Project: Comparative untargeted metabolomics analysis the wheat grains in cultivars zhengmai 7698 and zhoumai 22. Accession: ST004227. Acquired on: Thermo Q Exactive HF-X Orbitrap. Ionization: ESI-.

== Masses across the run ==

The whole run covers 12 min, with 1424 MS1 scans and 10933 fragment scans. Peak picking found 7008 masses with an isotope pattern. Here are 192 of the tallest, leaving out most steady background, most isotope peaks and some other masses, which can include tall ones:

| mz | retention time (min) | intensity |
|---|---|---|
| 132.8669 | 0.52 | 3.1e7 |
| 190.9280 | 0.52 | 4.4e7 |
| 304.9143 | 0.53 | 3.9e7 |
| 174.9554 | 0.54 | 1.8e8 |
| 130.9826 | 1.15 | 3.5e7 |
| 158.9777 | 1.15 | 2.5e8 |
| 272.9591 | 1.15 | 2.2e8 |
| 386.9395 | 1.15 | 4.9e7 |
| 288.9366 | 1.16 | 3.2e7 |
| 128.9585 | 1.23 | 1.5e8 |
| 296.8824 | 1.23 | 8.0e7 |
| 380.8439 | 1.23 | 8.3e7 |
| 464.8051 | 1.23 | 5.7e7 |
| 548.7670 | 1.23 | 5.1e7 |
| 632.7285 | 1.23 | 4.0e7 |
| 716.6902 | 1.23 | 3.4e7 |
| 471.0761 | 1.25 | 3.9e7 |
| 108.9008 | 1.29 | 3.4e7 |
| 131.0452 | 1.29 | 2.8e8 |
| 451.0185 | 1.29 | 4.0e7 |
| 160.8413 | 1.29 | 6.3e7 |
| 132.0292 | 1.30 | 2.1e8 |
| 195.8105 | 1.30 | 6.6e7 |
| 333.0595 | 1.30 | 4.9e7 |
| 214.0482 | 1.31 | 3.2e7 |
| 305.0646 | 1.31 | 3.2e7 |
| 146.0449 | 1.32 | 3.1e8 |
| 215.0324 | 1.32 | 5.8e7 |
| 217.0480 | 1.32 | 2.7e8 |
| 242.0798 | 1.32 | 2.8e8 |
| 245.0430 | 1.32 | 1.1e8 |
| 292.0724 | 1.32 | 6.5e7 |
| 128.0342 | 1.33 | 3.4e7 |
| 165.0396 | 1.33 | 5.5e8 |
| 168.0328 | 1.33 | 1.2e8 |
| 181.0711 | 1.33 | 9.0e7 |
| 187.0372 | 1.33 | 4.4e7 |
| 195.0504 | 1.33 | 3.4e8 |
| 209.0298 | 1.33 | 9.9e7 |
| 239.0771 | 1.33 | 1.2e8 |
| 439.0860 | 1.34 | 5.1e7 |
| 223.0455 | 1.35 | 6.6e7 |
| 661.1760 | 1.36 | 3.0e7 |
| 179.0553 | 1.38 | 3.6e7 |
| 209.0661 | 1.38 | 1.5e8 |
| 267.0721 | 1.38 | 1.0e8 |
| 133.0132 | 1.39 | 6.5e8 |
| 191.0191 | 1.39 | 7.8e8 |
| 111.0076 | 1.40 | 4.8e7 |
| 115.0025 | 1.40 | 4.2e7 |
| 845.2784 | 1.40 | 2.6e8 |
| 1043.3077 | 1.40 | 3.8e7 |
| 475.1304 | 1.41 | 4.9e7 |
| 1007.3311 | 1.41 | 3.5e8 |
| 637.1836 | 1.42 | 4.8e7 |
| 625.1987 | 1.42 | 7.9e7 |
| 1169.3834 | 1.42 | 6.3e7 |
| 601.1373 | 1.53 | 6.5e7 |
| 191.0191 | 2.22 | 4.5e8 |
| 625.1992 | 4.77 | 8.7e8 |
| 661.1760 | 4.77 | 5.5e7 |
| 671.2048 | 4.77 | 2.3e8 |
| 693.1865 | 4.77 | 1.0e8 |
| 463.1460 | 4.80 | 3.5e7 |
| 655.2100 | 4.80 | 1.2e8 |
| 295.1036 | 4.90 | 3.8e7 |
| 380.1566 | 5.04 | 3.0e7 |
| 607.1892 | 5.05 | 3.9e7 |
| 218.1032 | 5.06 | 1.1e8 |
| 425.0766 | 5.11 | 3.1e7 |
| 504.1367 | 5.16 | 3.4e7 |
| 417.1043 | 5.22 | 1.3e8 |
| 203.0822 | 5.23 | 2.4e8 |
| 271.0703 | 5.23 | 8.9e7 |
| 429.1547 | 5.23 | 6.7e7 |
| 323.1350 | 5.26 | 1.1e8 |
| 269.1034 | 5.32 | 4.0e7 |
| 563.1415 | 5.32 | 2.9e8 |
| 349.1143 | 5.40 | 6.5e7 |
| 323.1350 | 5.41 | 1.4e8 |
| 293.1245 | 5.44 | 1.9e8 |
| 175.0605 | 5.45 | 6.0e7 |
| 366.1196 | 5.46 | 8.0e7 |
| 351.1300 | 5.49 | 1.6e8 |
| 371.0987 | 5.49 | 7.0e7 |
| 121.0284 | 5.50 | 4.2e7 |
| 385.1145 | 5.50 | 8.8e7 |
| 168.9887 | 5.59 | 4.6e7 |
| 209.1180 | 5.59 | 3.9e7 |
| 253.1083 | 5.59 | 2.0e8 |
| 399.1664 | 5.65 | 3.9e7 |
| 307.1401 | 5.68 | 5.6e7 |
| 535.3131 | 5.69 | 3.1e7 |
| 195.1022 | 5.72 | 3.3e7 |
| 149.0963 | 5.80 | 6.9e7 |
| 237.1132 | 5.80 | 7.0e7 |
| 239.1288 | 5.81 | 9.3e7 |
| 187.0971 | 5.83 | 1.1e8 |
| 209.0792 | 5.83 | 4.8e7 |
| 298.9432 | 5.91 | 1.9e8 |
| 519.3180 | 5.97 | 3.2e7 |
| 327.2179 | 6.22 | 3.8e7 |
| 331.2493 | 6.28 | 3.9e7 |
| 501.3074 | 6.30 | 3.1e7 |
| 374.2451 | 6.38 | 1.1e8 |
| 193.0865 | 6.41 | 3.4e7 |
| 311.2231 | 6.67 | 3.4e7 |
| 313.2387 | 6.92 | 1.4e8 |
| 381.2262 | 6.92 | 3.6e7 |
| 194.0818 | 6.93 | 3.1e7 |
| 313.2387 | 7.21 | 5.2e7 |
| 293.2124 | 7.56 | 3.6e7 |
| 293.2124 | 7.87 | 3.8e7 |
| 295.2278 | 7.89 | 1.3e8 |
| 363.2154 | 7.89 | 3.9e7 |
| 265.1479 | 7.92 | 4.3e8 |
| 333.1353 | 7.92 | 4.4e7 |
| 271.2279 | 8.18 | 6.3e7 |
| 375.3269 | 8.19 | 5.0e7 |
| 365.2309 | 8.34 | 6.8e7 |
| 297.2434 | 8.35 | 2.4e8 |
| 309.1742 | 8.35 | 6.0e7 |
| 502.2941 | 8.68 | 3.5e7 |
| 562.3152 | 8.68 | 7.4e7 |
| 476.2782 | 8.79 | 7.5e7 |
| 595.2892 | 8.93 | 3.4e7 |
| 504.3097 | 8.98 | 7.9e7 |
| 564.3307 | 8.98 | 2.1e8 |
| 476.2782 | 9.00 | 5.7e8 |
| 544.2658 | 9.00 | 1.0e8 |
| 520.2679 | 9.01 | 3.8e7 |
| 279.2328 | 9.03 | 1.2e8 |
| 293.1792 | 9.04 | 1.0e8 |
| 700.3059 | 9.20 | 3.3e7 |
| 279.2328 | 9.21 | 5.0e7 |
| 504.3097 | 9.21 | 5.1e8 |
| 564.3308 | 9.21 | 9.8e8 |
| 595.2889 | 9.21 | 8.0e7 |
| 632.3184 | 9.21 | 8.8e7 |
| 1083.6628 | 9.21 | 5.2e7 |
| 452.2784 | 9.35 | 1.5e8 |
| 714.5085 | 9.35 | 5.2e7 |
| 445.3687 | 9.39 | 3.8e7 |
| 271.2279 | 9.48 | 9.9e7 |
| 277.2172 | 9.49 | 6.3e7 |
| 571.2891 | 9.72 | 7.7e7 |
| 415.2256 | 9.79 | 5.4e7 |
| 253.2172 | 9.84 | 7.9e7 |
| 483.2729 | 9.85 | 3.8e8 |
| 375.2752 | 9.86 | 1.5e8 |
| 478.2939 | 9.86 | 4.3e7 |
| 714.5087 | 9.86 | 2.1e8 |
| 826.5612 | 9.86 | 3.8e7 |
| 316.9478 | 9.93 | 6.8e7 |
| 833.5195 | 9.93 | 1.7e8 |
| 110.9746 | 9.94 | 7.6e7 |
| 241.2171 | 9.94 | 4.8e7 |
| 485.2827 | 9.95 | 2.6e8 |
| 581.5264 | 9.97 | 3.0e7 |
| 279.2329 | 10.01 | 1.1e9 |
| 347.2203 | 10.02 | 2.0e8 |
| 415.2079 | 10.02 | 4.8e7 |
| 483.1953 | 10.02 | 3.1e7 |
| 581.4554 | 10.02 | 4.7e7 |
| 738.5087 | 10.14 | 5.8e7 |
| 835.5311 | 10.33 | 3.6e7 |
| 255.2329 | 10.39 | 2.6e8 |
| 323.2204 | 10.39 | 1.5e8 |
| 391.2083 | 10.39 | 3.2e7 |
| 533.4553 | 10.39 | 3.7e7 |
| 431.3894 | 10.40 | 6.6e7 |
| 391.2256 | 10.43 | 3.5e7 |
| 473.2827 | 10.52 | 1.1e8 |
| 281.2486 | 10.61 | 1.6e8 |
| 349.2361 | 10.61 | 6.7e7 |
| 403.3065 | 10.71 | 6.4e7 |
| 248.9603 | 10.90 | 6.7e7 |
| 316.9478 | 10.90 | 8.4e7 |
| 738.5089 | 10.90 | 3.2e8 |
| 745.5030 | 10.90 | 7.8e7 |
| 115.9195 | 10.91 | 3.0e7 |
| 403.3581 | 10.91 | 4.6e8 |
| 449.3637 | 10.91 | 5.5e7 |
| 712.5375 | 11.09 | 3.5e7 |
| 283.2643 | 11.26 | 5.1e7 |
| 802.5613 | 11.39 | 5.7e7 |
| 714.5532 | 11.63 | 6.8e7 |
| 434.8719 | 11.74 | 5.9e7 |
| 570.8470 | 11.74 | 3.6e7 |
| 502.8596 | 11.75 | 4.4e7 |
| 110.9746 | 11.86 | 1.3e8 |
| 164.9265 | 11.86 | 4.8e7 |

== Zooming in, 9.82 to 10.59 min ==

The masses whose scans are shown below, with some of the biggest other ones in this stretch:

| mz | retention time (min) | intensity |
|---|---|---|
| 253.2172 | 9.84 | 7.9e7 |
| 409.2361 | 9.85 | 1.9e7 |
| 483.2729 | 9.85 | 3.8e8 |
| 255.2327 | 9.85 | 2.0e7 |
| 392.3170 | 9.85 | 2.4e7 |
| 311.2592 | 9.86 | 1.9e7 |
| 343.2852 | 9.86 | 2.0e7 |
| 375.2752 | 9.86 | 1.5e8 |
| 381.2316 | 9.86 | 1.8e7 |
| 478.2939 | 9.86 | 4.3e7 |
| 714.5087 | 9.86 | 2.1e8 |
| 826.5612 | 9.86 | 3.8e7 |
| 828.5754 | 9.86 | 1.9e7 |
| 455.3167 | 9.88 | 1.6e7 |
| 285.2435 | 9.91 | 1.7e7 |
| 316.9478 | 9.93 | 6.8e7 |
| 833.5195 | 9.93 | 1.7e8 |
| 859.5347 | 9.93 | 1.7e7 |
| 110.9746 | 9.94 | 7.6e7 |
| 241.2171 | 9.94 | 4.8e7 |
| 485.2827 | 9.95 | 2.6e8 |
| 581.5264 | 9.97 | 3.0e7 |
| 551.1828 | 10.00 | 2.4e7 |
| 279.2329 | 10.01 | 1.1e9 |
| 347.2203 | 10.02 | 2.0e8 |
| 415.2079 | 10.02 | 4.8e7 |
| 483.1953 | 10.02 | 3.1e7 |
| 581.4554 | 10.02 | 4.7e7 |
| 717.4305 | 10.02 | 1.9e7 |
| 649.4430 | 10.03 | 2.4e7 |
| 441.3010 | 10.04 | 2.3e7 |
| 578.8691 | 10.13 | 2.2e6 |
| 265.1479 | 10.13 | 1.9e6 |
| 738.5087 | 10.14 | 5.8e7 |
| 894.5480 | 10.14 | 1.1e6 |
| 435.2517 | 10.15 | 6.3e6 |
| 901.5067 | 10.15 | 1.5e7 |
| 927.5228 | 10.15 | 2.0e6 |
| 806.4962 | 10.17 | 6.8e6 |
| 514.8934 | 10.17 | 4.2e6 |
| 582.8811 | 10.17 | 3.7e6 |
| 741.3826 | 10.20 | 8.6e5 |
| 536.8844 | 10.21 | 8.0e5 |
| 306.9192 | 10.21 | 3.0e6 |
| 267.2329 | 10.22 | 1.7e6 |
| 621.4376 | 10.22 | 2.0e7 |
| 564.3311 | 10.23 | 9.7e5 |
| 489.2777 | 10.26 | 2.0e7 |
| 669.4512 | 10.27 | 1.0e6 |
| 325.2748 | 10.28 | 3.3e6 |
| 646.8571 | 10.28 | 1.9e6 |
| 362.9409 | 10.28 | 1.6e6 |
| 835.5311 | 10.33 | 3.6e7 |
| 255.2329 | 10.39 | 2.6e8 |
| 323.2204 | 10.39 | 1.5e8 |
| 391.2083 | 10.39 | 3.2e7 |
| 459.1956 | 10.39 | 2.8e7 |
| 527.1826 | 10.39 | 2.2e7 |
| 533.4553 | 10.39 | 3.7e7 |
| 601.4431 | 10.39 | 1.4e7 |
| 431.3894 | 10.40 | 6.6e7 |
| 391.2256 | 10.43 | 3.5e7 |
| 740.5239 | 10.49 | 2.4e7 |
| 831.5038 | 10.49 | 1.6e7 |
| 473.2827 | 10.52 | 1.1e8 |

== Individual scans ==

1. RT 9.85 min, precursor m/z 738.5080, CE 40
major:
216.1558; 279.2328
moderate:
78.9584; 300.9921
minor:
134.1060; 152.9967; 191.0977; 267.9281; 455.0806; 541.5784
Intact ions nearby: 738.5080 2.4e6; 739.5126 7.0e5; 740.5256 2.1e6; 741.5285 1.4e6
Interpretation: Ion formula probably C41H73NO8P-.

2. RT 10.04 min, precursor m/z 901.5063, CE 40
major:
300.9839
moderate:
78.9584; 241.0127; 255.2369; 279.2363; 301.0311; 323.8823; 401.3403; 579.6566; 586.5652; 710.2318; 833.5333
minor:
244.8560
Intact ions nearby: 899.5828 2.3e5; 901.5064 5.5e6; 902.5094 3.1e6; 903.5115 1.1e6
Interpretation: Ion formula probably C44H79NaO15P-. This ion alone may not settle the call.

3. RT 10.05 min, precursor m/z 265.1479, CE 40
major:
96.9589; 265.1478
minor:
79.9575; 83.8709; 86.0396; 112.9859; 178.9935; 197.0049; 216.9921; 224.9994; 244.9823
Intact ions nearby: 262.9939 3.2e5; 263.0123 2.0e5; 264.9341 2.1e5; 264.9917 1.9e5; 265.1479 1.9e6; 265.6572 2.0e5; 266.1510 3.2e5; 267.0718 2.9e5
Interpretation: Likely Dodecyl sulfate, CCCCCCCCCCCCOS(=O)(=O)O or a close isomer (C12H26O4S, [M-H]-). Class: Organic sulfuric acids and derivatives.

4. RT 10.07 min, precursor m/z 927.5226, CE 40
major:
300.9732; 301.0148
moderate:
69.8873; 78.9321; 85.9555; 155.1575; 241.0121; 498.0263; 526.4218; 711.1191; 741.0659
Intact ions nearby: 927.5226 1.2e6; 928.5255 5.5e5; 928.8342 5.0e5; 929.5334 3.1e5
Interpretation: Probably PI 36:3, C45H81O13P, as [M-H+HCOONa]-. This ion alone may not settle the call.

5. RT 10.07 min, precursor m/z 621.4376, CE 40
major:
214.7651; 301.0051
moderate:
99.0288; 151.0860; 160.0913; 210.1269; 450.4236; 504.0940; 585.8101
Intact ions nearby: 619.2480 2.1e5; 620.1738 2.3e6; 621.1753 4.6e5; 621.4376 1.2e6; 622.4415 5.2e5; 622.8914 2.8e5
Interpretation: Ion formula C36H61O8-; adduct and structure open. This scan alone may not settle the call. Much of the strong signal is not assigned to this ion.

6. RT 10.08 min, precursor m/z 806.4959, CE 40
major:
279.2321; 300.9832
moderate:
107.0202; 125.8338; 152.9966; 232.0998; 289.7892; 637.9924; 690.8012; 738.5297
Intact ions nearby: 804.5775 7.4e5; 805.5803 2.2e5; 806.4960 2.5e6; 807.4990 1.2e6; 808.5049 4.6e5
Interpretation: Ion formula probably C42H74NNaO10P-. This ion alone may not settle the call.

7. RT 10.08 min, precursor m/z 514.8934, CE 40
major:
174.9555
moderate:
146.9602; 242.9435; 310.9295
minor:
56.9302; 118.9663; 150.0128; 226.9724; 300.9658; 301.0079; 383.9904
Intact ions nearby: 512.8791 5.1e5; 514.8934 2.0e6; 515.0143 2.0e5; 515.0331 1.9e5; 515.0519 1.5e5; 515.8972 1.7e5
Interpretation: Reads as inorganic or metal-containing ion. This scan alone may not settle the call.

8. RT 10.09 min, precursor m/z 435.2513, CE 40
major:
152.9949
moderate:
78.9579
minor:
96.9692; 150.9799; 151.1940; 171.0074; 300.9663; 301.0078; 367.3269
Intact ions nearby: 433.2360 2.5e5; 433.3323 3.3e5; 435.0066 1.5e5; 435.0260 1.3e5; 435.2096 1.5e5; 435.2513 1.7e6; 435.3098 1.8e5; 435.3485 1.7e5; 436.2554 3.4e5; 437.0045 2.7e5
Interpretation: Peaks explained: 152.9949 C3H6O5P-, 78.9579 O3P-. Ion formula C21H40O7P-; adduct and structure open. Class: Glycerophospholipids.

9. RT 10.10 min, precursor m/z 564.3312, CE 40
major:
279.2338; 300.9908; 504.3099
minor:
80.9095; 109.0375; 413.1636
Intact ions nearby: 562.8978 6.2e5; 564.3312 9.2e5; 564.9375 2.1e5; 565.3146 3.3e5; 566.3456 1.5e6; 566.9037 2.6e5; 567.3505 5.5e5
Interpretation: Ion formula probably C27H51NO9P-.

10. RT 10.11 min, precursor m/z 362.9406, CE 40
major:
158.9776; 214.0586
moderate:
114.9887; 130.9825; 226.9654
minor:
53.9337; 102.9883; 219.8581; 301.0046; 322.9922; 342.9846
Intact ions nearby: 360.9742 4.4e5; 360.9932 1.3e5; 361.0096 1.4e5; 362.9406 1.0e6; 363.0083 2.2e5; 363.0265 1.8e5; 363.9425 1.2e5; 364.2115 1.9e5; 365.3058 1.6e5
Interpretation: Reads as inorganic or metal-containing ion.

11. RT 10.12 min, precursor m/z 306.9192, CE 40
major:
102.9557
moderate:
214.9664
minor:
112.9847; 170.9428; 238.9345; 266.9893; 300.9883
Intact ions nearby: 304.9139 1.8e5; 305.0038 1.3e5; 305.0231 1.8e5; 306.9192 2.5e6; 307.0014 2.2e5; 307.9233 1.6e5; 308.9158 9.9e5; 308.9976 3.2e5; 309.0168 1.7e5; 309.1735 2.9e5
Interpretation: Reads as inorganic or metal-containing ion.

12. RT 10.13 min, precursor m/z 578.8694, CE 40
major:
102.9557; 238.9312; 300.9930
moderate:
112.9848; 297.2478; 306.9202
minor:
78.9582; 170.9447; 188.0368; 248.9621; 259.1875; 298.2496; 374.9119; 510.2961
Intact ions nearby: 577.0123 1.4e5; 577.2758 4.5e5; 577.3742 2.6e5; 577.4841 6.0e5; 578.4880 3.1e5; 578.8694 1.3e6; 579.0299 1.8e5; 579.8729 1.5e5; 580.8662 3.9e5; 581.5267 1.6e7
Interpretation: Reads as inorganic or metal-containing ion.

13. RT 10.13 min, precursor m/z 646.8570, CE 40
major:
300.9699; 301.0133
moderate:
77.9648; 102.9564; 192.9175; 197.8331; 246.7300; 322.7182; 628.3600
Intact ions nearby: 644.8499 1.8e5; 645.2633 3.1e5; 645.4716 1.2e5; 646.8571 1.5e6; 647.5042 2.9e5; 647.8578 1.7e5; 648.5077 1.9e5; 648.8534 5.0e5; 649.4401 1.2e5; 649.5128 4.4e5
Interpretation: Reads as inorganic or metal-containing ion.

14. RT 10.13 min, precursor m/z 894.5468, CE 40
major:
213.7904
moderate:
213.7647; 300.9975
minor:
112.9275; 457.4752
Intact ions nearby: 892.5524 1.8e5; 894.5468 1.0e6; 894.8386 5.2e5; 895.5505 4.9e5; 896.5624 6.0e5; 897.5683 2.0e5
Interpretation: Ion formula probably C48H81NO12P-. This scan alone may not settle the call. Much of the strong signal is not assigned to this ion.

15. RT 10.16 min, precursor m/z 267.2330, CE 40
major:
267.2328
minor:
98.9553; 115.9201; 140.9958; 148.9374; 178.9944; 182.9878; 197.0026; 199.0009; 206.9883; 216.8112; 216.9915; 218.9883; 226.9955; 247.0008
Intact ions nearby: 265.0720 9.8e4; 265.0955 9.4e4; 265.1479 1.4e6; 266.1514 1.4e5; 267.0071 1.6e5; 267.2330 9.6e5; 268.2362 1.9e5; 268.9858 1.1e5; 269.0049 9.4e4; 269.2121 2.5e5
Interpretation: Ion formula probably C17H31O2-.

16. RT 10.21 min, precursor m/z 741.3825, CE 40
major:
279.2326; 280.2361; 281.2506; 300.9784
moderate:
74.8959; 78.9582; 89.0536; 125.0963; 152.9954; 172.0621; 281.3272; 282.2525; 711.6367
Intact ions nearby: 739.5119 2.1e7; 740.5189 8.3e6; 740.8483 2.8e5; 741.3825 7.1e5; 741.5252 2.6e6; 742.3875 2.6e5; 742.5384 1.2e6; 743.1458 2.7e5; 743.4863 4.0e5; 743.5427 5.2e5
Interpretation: No annotation. The spectrum may be mixed.

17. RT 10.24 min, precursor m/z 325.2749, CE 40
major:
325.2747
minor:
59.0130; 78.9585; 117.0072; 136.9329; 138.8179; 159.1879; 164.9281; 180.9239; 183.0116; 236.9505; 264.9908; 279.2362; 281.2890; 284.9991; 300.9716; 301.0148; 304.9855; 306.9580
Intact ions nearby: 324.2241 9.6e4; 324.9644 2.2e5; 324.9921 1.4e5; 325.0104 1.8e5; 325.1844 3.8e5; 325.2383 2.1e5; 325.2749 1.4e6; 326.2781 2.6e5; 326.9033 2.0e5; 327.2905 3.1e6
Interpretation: Ion formula probably C20H37O3-. This scan alone may not settle the call.

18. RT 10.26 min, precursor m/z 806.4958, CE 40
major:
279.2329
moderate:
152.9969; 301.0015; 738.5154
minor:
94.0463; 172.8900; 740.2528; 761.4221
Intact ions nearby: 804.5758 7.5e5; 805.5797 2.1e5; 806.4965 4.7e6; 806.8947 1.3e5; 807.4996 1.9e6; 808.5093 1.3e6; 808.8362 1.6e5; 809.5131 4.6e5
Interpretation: Ion formula probably C42H74NNaO10P-. This ion alone may not settle the call.

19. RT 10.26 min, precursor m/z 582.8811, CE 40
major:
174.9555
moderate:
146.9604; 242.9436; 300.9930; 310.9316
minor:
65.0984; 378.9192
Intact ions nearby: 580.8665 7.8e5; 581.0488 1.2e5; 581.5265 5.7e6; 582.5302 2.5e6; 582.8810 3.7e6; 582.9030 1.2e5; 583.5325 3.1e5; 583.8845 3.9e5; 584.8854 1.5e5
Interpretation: Reads as inorganic or metal-containing ion.

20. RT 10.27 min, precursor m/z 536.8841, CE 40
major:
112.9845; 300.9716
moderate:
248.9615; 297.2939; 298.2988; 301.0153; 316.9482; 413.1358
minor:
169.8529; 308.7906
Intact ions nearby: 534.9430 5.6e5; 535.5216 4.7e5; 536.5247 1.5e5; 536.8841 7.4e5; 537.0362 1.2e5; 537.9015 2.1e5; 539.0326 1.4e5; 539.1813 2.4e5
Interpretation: Reads as inorganic or metal-containing ion.

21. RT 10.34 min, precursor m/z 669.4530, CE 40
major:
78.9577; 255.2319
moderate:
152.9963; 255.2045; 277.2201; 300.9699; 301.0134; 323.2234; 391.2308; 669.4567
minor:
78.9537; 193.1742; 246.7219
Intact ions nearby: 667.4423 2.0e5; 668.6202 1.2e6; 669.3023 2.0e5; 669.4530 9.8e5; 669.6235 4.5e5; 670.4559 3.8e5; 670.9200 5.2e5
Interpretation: Ion formula probably C37H66O8P-. This scan alone may not settle the call.

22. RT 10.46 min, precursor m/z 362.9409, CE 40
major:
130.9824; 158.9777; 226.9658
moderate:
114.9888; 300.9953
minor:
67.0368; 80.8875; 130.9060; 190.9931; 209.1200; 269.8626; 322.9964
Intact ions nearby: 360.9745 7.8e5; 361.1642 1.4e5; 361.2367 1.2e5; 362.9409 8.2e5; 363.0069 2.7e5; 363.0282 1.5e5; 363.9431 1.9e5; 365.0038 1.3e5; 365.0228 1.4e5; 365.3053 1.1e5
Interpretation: Reads as inorganic or metal-containing ion.

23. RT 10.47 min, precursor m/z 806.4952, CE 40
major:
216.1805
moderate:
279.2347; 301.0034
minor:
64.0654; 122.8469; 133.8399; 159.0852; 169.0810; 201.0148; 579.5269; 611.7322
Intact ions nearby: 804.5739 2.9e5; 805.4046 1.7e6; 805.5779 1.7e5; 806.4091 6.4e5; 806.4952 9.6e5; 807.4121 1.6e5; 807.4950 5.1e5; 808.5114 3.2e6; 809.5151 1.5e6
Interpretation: Ion formula probably C42H74NNaO10P-. This ion alone may not settle the call. Much of the strong signal is not assigned to this ion.

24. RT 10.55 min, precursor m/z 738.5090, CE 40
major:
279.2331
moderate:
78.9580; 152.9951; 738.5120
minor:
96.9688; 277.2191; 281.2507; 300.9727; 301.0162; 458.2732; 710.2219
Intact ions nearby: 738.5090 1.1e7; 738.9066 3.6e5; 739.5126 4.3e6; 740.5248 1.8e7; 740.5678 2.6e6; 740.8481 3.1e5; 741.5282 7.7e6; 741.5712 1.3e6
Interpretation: Ion formula probably C39H74NNaO8P-. This ion alone may not settle the call.

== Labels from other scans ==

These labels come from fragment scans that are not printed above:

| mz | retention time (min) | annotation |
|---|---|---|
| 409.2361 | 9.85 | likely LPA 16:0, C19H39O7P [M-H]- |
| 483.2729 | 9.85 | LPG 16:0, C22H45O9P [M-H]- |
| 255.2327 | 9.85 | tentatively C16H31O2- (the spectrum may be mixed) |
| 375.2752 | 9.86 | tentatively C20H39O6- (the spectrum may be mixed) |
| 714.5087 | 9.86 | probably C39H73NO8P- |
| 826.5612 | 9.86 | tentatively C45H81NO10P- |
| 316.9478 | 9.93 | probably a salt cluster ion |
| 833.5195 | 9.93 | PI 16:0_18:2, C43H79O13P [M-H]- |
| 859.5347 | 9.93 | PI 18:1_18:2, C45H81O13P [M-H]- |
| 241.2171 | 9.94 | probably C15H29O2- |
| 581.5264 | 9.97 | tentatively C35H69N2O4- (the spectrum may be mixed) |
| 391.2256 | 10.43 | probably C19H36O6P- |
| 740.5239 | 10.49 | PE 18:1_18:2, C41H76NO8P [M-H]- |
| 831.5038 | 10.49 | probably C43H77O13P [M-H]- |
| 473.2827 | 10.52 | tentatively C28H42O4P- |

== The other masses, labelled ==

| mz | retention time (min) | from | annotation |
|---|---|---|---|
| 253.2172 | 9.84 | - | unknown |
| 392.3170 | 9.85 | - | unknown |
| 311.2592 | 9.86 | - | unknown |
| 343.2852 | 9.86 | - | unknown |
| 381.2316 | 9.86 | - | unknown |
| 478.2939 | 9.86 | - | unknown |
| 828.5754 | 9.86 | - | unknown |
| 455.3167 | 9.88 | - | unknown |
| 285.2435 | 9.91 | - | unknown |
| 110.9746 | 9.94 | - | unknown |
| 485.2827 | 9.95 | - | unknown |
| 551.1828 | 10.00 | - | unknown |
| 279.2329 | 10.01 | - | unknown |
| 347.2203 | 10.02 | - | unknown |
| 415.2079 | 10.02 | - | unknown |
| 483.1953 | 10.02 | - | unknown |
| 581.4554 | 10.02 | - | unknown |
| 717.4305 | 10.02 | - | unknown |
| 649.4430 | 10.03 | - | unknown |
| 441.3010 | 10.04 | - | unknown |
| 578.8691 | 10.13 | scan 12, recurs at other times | probably an inorganic or metal-containing ion (perhaps background, or a peak's tail) |
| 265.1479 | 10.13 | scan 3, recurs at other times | likely Dodecyl sulfate or an isomer, C12H26O4S [M-H]-, usually a lab contaminant (perhaps background, or a peak's tail) |
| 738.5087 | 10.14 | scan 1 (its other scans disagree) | tentatively C41H73NO8P- |
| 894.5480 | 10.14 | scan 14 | tentatively C48H81NO12P- (the spectrum may be mixed) |
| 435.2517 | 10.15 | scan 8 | C21H40O7P- |
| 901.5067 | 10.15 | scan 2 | tentatively C44H79NaO15P- |
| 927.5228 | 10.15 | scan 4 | likely PI 36:3, C45H81O13P [M-H+HCOONa]- |
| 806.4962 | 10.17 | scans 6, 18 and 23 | tentatively C42H74NNaO10P- |
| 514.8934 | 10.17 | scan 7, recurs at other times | probably an inorganic or metal-containing ion (perhaps background, or a peak's tail) |
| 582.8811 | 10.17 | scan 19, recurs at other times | probably an inorganic or metal-containing ion (perhaps background, or a peak's tail) |
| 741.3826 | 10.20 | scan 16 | unknown |
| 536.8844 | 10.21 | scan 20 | probably an inorganic or metal-containing ion |
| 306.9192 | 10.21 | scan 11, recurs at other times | probably an inorganic or metal-containing ion (perhaps background, or a peak's tail) |
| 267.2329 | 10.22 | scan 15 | tentatively C17H31O2- |
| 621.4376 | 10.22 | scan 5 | probably C36H61O8- (the spectrum may be mixed) |
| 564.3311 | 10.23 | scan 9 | tentatively C27H51NO9P- |
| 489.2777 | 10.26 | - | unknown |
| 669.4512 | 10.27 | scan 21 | tentatively C37H66O8P- |
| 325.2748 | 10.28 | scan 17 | tentatively C20H37O3- |
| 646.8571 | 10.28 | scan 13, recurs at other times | probably an inorganic or metal-containing ion (perhaps background, or a peak's tail) |
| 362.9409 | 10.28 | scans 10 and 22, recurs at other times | probably an inorganic or metal-containing ion (perhaps background, or a peak's tail) |
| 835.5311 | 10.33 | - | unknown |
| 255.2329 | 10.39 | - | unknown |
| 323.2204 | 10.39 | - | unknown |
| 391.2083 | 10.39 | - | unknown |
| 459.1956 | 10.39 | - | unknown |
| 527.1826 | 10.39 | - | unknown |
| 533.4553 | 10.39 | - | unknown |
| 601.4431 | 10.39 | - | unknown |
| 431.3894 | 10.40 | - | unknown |